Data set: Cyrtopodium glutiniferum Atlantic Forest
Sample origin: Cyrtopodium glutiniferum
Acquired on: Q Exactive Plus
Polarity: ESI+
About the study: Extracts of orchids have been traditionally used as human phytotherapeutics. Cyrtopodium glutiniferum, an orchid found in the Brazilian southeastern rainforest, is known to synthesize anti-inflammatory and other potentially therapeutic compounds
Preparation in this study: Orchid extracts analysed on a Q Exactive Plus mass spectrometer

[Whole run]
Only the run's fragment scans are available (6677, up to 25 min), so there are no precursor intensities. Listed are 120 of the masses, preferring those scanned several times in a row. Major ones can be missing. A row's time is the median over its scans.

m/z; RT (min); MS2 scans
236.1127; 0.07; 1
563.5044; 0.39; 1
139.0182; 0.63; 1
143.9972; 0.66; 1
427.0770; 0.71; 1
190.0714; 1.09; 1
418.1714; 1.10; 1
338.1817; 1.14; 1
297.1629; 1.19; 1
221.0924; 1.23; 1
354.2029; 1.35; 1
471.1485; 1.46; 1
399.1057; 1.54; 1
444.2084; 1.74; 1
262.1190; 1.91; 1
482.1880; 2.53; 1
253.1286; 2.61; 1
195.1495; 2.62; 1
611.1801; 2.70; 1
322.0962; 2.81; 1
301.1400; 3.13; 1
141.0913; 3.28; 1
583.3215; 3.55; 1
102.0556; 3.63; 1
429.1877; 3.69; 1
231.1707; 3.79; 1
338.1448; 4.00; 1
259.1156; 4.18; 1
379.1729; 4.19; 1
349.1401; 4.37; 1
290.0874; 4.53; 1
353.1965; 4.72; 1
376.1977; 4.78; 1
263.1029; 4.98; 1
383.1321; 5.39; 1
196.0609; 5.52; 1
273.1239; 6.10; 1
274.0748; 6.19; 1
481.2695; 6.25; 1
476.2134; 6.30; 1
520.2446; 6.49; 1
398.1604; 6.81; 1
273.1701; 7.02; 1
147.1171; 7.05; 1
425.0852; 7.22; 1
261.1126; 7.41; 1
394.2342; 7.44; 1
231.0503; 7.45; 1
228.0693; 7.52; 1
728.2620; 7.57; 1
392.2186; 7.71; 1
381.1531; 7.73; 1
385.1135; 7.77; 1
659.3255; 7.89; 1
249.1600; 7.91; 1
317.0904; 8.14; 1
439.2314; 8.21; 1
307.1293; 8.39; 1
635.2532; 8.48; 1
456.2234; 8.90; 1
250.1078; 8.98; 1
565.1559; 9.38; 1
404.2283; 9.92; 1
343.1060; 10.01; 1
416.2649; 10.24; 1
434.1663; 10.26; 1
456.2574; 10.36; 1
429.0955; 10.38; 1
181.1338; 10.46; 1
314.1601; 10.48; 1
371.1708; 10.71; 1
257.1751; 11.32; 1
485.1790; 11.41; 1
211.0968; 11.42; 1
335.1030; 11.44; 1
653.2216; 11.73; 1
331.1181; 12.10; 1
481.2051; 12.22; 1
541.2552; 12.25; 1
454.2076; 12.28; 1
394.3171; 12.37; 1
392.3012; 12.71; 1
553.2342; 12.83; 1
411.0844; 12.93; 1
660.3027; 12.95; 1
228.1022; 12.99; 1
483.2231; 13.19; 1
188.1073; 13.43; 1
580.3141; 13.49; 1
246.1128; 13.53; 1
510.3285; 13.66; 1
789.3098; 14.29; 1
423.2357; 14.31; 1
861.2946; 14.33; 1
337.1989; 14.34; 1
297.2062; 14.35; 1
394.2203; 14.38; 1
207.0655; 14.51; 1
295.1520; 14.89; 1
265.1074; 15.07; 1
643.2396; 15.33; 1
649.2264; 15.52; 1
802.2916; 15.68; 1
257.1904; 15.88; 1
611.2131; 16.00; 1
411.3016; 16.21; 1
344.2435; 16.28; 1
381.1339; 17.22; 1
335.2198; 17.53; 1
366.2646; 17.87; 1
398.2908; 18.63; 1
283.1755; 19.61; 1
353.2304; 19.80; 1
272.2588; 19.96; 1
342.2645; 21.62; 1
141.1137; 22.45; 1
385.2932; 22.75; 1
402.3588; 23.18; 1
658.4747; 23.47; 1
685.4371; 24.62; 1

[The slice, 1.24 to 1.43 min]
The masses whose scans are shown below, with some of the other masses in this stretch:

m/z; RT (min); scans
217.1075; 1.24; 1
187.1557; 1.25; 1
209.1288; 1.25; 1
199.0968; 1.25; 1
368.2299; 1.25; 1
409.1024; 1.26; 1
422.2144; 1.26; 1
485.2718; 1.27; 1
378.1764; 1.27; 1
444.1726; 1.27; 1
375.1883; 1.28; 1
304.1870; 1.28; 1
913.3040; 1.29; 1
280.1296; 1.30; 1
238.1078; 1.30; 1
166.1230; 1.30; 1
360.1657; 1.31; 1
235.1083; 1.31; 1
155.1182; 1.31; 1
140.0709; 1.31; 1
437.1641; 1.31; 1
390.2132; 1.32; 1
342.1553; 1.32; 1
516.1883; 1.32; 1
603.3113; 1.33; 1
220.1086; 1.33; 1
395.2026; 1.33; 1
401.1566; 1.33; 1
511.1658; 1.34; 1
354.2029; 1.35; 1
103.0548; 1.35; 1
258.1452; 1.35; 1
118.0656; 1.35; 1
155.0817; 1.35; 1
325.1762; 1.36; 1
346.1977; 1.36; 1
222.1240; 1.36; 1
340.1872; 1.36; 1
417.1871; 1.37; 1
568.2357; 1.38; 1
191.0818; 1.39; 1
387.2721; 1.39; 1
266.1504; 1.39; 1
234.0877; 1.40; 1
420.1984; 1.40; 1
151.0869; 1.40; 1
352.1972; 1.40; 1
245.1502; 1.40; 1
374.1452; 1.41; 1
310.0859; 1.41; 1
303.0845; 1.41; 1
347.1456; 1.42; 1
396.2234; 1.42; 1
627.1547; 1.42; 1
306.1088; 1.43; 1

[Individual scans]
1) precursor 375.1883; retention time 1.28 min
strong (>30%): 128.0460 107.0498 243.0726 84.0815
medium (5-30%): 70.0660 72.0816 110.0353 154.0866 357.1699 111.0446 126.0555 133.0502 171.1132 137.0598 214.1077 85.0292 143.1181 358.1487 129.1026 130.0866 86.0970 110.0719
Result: Small ions: 154.0866 C8H12NO2+, 133.0502 C5H9O4+, 130.0866 C6H12NO2+, 129.1026 C6H13N2O+, 126.0555 C6H8NO2+, 111.0446 C6H7O2+, 110.0719 C5H8N3+, 110.0353 C4H4N3O+, 107.0498 C7H7O+, 86.0970 C5H12N+, 85.0292 C4H5O2+, 84.0815 C5H10N+, 72.0816 C4H10N+, 70.0660 C4H8N+. Possible markers: 84.0815 (lysine or pipecolate immonium), 70.0660 (proline immonium).

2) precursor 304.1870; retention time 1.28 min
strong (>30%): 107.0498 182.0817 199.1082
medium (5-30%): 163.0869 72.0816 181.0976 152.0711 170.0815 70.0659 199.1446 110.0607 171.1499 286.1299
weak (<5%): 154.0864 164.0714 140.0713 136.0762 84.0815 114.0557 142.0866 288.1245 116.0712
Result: Ion formula probably C13H26N3O5+. This ion alone may not settle the call.
Annotated peaks: 199.1446 C10H19N2O2+; 199.1082 C9H15N2O3+; 171.1499 C9H19N2O+; 170.0815 C8H12NO3+; 163.0869 C9H11N2O+; 154.0864 C8H12NO2+; 152.0711 C8H10NO2+; 110.0607 C6H8NO+; 107.0498 C7H7O+; 72.0816 C4H10N+; 70.0659 C4H8N+

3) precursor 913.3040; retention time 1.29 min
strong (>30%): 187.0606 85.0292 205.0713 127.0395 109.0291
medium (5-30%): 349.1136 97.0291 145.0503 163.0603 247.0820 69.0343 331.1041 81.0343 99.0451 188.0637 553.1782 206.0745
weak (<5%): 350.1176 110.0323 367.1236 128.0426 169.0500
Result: Likely formula C34H56O28 ([M+H]+, ion C34H57O28+). Class: Organooxygen compounds.
Annotated peaks: 553.1782 C22H33O16+; 331.1041 C14H19O9+; 247.0820 C10H15O7+; 205.0713 C8H13O6+; 187.0606 C8H11O5+; 163.0603 C6H11O5+; 145.0503 C6H9O4+; 127.0395 C6H7O3+; 109.0291 C6H5O2+; 99.0451 C5H7O2+; 97.0291 C5H5O2+; 85.0292 C4H5O2+; 81.0343 C5H5O+; 69.0343 C4H5O+

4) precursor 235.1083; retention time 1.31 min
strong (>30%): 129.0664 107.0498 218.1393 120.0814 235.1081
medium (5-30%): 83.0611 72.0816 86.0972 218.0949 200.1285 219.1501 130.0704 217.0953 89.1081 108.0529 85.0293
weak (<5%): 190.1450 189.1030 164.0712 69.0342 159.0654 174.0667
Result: The ion is C12H15N2O3+. This scan alone may not settle the call.
Annotated peaks: 235.1081 precursor; 189.1030 C11H13N2O+; 164.0712 C9H10NO2+; 129.0664 C5H9N2O2+; 120.0814 C8H10N+; 107.0498 C7H7O+; 85.0293 C4H5O2+; 83.0611 C4H7N2+; 72.0816 C4H10N+; 69.0342 C4H5O+

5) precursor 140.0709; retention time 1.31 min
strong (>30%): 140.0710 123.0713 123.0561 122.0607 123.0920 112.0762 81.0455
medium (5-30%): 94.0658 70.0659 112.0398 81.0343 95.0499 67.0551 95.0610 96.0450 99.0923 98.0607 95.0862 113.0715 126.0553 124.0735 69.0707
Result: The ion is C7H10NO2+.

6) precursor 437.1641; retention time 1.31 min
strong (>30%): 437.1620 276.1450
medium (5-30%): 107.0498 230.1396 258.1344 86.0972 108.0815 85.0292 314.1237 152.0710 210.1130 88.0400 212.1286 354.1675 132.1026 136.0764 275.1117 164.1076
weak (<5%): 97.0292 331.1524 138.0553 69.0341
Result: Mass differences fit C6H10O5 to 275.1117. Small ions: 164.1076 C10H14NO+, 152.0710 C8H10NO2+, 138.0553 C7H8NO2+, 136.0764 C8H10NO+, 132.1026 C6H14NO2+, 108.0815 C7H10N+, 107.0498 C7H7O+, 97.0292 C5H5O2+, 88.0400 C3H6NO2+, 86.0972 C5H12N+, 85.0292 C4H5O2+, 69.0341 C4H5O+. Possible markers: 136.0764 (tyrosine immonium), 86.0972 (leucine or isoleucine immonium).

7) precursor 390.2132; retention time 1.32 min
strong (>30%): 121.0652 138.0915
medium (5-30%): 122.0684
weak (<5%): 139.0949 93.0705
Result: Ion formula probably C17H29N5NaO4+. This ion alone may not settle the call.
Annotated peaks: 138.0915 C8H12NO+; 121.0652 C8H9O+

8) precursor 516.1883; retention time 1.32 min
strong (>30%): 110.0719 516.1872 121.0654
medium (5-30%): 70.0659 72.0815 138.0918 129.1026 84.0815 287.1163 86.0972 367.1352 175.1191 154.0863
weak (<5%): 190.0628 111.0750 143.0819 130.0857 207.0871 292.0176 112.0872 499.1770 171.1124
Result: Small ions: 138.0918 C8H12NO+, 129.1026 C6H13N2O+, 121.0654 C8H9O+, 110.0719 C5H8N3+, 86.0972 C5H12N+, 84.0815 C5H10N+, 72.0815 C4H10N+, 70.0659 C4H8N+. Possible markers: 110.0719 (histidine immonium), 70.0659 (proline immonium).

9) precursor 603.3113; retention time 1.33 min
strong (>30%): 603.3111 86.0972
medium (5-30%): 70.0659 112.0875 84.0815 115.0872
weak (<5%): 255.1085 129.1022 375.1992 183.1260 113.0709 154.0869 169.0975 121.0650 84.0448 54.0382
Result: Small ions: 154.0869 C8H12NO2+, 121.0650 C8H9O+, 115.0872 C5H11N2O+, 112.0875 C5H10N3+, 86.0972 C5H12N+, 84.0815 C5H10N+, 84.0448 C4H6NO+, 70.0659 C4H8N+. Possible markers: 86.0972 (leucine or isoleucine immonium), 84.0815 (lysine or pipecolate immonium), 70.0659 (proline immonium).

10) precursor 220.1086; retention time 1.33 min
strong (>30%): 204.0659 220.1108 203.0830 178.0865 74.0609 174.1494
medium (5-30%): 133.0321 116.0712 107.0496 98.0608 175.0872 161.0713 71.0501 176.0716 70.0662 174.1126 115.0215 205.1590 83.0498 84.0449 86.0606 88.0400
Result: Mass differences fit NH3 to 203.0830, CH3NO to 175.0872. Small ions: 161.0713 C9H9N2O+, 116.0712 C5H10NO2+, 107.0496 C7H7O+, 98.0608 C5H8NO+, 88.0400 C3H6NO2+, 86.0606 C4H8NO+, 84.0449 C4H6NO+, 83.0498 C5H7O+, 74.0609 C3H8NO+.

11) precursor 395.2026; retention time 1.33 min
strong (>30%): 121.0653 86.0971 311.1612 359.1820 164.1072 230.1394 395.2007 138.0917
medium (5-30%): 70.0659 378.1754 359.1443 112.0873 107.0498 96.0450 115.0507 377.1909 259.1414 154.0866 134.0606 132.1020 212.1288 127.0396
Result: Mass differences fit 2 H2O to 359.1820. Tentative formulas, best first: C16H31N2O9+, score 0.70. The first would be C16H30N2O9 as [M+H]+. If C16H31N2O9+: peaks explained: 311.1612 C15H23N2O5+, 230.1394 C11H20NO4+, 212.1288 C11H18NO3+, 164.1072 C10H14NO+, 154.0866 C8H12NO2+, 138.0917 C8H12NO+, 134.0606 C8H8NO+, 132.1020 C6H14NO2+, 127.0396 C6H7O3+, 121.0653 C8H9O+, 115.0507 C4H7N2O2+, 107.0498 C7H7O+, 96.0450 C5H6NO+, 86.0971 C5H12N+, 70.0659 C4H8N+.

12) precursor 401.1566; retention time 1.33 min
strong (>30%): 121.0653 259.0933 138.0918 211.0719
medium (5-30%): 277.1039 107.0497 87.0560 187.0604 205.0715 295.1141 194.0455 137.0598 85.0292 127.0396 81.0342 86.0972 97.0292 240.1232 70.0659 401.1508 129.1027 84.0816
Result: Ion formula probably C17H25N2O9+.
Annotated peaks: 277.1039 C10H17N2O7+; 259.0933 C10H15N2O6+; 211.0719 C9H11N2O4+; 205.0715 C8H13O6+; 194.0455 C9H8NO4+; 187.0604 C8H11O5+; 138.0918 C8H12NO+; 137.0598 C8H9O2+; 129.1027 C6H13N2O+; 127.0396 C6H7O3+; 121.0653 C8H9O+; 107.0497 C7H7O+; 97.0292 C5H5O2+; 87.0560 C3H7N2O+; 86.0972 C5H12N+; 85.0292 C4H5O2+; 84.0816 C5H10N+; 81.0342 C5H5O+; 70.0659 C4H8N+

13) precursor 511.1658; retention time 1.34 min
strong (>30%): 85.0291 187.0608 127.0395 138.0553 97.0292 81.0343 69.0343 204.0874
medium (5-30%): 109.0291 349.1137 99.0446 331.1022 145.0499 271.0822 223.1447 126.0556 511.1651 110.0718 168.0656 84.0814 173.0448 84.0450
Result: Mass differences fit C6H10O5 to 349.1137, C6H12O6 to 331.1022, C12H20O10 to 187.0608. Small ions: 138.0553 C7H8NO2+, 127.0395 C6H7O3+, 126.0556 C6H8NO2+, 110.0718 C5H8N3+, 109.0291 C6H5O2+, 99.0446 C5H7O2+, 97.0292 C5H5O2+, 85.0291 C4H5O2+, 84.0814 C5H10N+, 84.0450 C4H6NO+, 81.0343 C5H5O+, 69.0343 C4H5O+. Tentative formulas, best first: C25H27N4O6S+, score 0.12.

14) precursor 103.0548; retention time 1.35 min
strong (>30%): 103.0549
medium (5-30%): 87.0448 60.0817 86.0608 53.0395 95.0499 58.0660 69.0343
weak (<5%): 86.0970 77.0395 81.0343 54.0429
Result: Ion formula probably C8H7+. This ion alone may not settle the call.

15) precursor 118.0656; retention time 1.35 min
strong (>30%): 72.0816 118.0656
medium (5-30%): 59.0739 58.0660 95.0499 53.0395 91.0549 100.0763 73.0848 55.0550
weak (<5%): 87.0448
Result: The ion is C8H8N+.

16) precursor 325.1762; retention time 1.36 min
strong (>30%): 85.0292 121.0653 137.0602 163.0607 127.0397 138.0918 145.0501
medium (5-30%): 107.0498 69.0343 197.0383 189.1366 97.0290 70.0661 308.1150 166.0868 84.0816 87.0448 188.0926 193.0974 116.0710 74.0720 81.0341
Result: Ion formula probably C16H25N2O5+. The call may need more than this one scan.
Annotated peaks: 193.0974 C10H13N2O2+; 188.0926 C8H14NO4+; 166.0868 C9H12NO2+; 163.0607 C6H11O5+; 145.0501 C6H9O4+; 138.0918 C8H12NO+; 137.0602 C8H9O2+; 127.0397 C6H7O3+; 121.0653 C8H9O+; 116.0710 C5H10NO2+; 107.0498 C7H7O+; 97.0290 C5H5O2+; 87.0448 C4H7O2+; 85.0292 C4H5O2+; 84.0816 C5H10N+; 81.0341 C5H5O+; 70.0661 C4H8N+; 69.0343 C4H5O+

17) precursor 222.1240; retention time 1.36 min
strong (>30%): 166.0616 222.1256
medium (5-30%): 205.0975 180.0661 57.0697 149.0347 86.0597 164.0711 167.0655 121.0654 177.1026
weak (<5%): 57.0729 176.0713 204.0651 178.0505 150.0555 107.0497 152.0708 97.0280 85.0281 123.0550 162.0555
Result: Ion formula probably C11H16N3O2+.
Annotated peaks: 222.1256 precursor; 205.0975 C11H13N2O2+; 177.1026 C10H13N2O+; 166.0616 C7H8N3O2+; 164.0711 C9H10NO2+; 149.0347 C7H5N2O2+; 121.0654 C8H9O+; 86.0597 C4H8NO+; 57.0697 C4H9+

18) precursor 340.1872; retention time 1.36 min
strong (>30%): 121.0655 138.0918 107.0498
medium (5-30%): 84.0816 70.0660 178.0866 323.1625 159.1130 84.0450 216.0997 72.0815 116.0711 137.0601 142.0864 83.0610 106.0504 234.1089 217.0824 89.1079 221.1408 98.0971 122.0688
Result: The ion is C16H26N3O5+.
Annotated peaks: 323.1625 C16H23N2O5+; 234.1089 C8H16N3O5+; 217.0824 C8H13N2O5+; 216.0997 C8H14N3O4+; 178.0866 C10H12NO2+; 159.1130 C7H15N2O2+; 142.0864 C7H12NO2+; 138.0918 C8H12NO+; 137.0601 C8H9O2+; 121.0655 C8H9O+; 116.0711 C5H10NO2+; 107.0498 C7H7O+; 106.0504 C3H8NO3+; 98.0971 C6H12N+; 89.1079 C4H13N2+; 84.0816 C5H10N+; 84.0450 C4H6NO+; 83.0610 C4H7N2+; 72.0815 C4H10N+; 70.0660 C4H8N+

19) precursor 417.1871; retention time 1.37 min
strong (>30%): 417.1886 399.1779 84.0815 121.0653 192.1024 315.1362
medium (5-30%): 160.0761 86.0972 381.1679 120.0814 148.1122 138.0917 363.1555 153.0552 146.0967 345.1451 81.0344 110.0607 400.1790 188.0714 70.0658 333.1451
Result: Mass differences fit H2O to 399.1779, 2 H2O to 381.1679, 3 H2O to 363.1555. Tentative formulas, best first: C18H29N2O9+, score 0.81. The first would be C18H28N2O9 as [M+H]+. If C18H29N2O9+: peaks explained: 399.1779 C18H27N2O8+, 381.1679 C18H25N2O7+, 315.1362 C17H19N2O4+, 192.1024 C11H14NO2+, 188.0714 C11H10NO2+, 160.0761 C10H10NO+, 153.0552 C8H9O3+, 148.1122 C10H14N+, 146.0967 C10H12N+, 138.0917 C8H12NO+, 121.0653 C8H9O+, 120.0814 C8H10N+, 110.0607 C6H8NO+, 86.0972 C5H12N+, 84.0815 C5H10N+, 81.0344 C5H5O+, 70.0658 C4H8N+.

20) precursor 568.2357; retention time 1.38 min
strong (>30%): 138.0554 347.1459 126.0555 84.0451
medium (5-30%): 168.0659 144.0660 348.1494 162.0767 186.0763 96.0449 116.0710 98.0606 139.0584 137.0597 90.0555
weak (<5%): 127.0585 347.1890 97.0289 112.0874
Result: Likely formula C22H37N3O14 ([M+H]+, ion C22H38N3O14+). Class: Organooxygen compounds.
Candidates for C22H37N3O14 [M+H]+, with the chance of each: (NAG)(NAM)-A, CC(=O)NC1C(OC2C(CO)OC(O)C(NC(C)=O)C2OC(C)C(=O)NC(C)C(=O)O)OC(CO)C(O)C1O (0.11); CC(=O)NC1C(O)OC(CO)C(OC2OC(CO)C(O)C(OC(C)C(=O)NC(C)C(=O)O)C2NC(C)=O)C1O (in silico) (0.05); other (0.84)
Annotated peaks: 347.1459 C14H23N2O8+; 186.0763 C8H12NO4+; 168.0659 C8H10NO3+; 162.0767 C6H12NO4+; 144.0660 C6H10NO3+; 138.0554 C7H8NO2+; 137.0597 C8H9O2+; 126.0555 C6H8NO2+; 116.0710 C5H10NO2+; 98.0606 C5H8NO+; 96.0449 C5H6NO+; 90.0555 C3H8NO2+; 84.0451 C4H6NO+

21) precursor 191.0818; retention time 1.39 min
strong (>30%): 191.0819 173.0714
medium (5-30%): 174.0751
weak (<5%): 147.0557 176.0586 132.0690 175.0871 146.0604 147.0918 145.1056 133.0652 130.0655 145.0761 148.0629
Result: Likely formula C10H10N2O2 ([M+H]+, ion C10H11N2O2+).
Candidates for C10H10N2O2 [M+H]+, with the chance of each: 2-[(1S)-1-hydroxyethyl]-1H-quinazolin-4-one, CC(O)c1nc(O)c2ccccc2n1 (0.20); other (0.80)
Annotated peaks: 191.0819 precursor; 173.0714 C10H9N2O+; 147.0557 C8H7N2O+

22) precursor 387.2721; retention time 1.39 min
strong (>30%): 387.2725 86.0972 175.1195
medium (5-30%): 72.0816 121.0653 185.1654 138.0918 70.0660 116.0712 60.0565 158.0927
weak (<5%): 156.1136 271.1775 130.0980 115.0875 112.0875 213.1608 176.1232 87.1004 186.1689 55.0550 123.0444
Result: [M+H]+ of C17H34N6O4; a weak lead is VIR, CCC(C)C(NC(=O)C(N)C(C)C)C(=O)NC(CCCN=C(N)N)C(=O)O or something close to it. Class: Polypeptides.
Candidates for C17H34N6O4 [M+H]+, with the chance of each: VIR, CCC(C)C(NC(=O)C(N)C(C)C)C(=O)NC(CCCN=C(N)N)C(=O)O (0.18); valylleucylarginine, CC(C)CC(NC(=O)C(N)C(C)C)C(=O)NC(CCCN=C(N)N)C(=O)O (0.10); other (0.72)
Annotated peaks: 387.2725 precursor; 271.1775 C12H23N4O3+; 213.1608 C11H21N2O2+; 185.1654 C10H21N2O+; 175.1195 C6H15N4O2+; 158.0927 C6H12N3O2+; 156.1136 C7H14N3O+; 138.0918 C8H12NO+; 130.0980 C5H12N3O+; 121.0653 C8H9O+; 116.0712 C5H10NO2+; 115.0875 C5H11N2O+; 112.0875 C5H10N3+; 86.0972 C5H12N+; 72.0816 C4H10N+; 70.0660 C4H8N+

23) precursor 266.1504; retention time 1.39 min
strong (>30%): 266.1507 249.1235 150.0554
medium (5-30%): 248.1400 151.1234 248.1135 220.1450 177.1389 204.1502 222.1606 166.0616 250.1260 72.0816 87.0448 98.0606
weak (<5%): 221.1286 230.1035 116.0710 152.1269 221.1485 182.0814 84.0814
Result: The ion is C13H20N3O3+.
Annotated peaks: 266.1507 precursor; 248.1400 C13H18N3O2+; 222.1606 C12H20N3O+; 220.1450 C12H18N3O+; 204.1502 C12H18N3+; 182.0814 C9H12NO3+; 177.1389 C11H17N2+; 166.0616 C7H8N3O2+; 151.1234 C9H15N2+; 150.0554 C8H8NO2+; 116.0710 C5H10NO2+; 98.0606 C5H8NO+; 87.0448 C4H7O2+; 84.0814 C5H10N+; 72.0816 C4H10N+

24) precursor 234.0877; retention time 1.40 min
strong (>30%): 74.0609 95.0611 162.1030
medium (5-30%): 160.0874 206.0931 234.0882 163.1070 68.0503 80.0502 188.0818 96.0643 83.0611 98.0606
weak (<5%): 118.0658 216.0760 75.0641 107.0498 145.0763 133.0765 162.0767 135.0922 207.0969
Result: Likely formula C11H11N3O3 ([M+H]+, ion C11H12N3O3+).
Candidates for C11H11N3O3 [M+H]+, with the chance of each: O=Cc1cccn1C(Cc1cnc[nH]1)C(=O)O (in silico) (0.13); other (0.87)
Annotated peaks: 234.0882 precursor; 206.0931 C10H12N3O2+; 162.1030 C9H12N3+; 160.0874 C9H10N3+; 118.0658 C8H8N+; 98.0606 C5H8NO+; 95.0611 C5H7N2+; 83.0611 C4H7N2+; 80.0502 C5H6N+; 74.0609 C3H8NO+; 68.0503 C4H6N+

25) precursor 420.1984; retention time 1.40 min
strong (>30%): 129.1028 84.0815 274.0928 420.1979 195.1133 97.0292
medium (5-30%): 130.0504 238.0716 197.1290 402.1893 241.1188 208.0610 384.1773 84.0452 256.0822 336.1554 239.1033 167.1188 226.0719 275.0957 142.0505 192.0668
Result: Ion formula probably C17H30N3O9+. Class: Carboxylic acids and derivatives.
Annotated peaks: 420.1979 precursor; 402.1893 C17H28N3O8+; 274.0928 C11H16NO7+; 256.0822 C11H14NO6+; 241.1188 C11H17N2O4+; 239.1033 C11H15N2O4+; 226.0719 C10H12NO5+; 208.0610 C10H10NO4+; 197.1290 C10H17N2O2+; 195.1133 C10H15N2O2+; 192.0668 C10H10NO3+; 167.1188 C9H15N2O+; 142.0505 C6H8NO3+; 130.0504 C5H8NO3+; 129.1028 C6H13N2O+; 97.0292 C5H5O2+; 84.0815 C5H10N+; 84.0452 C4H6NO+

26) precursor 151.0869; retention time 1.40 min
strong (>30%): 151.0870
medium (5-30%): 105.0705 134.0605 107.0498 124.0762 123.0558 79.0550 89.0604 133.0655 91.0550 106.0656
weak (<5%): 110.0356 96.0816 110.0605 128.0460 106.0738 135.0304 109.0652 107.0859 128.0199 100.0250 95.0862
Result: The ion is C8H11N2O+.
Annotated peaks: 151.0870 precursor; 134.0605 C8H8NO+; 124.0762 C7H10NO+; 123.0558 C6H7N2O+; 110.0605 C6H8NO+; 109.0652 C7H9O+; 107.0498 C7H7O+; 106.0656 C7H8N+; 96.0816 C6H10N+; 95.0862 C7H11+; 91.0550 C7H7+; 79.0550 C6H7+

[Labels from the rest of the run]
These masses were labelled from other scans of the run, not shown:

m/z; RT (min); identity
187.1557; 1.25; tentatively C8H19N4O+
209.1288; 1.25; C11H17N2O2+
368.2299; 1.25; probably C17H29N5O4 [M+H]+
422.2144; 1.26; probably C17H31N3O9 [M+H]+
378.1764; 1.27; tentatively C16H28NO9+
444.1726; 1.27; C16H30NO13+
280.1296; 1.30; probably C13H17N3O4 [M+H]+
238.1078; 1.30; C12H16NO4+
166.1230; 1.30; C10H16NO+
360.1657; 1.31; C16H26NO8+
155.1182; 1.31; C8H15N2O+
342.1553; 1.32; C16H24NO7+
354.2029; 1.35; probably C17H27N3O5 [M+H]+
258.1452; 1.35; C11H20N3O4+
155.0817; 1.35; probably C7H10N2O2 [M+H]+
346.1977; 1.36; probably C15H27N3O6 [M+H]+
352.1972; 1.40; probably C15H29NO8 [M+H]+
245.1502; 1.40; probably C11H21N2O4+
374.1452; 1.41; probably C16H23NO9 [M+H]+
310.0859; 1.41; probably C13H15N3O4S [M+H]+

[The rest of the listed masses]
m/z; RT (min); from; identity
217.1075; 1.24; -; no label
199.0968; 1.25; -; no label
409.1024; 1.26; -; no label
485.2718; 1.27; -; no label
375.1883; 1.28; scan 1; no label
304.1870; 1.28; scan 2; tentatively C13H26N3O5+
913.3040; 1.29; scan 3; probably C34H56O28 [M+H]+
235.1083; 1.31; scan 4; probably C12H15N2O3+
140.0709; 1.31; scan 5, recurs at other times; probably C7H10NO2+ (perhaps background, or a peak's tail)
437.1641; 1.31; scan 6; no label
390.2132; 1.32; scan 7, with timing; probably [M+Na]+ of the molecule that gives 368.2299 (C17H29N5O4)
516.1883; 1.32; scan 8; no label
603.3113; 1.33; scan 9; no label
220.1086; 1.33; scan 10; no label
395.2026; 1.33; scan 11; no label
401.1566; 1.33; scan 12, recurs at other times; tentatively C17H25N2O9+ (perhaps background, or a peak's tail)
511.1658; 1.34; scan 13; no label
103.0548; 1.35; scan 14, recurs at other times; tentatively C8H7+ (perhaps background, or a peak's tail)
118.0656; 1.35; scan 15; probably C8H8N+
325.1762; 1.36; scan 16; tentatively C16H25N2O5+
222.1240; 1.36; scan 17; tentatively C11H16N3O2+
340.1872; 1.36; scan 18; C16H26N3O5+
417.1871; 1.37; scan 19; no label
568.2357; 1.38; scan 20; probably C22H37N3O14 [M+H]+
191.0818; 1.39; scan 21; probably C10H10N2O2 [M+H]+
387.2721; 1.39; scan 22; tentatively VIR or an isomer, C17H34N6O4 [M+H]+
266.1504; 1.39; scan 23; C13H20N3O3+
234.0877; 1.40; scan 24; probably C11H11N3O3 [M+H]+
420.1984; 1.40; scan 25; tentatively C17H30N3O9+
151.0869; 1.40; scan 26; C8H11N2O+
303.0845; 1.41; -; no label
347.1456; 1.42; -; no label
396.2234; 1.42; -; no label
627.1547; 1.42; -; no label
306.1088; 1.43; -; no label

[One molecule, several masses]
- At 1.25 min, 2 masses probably come from one molecule, C17H29N5O4: 368.2299 [M+H]+ and 390.2132 [M+Na]+.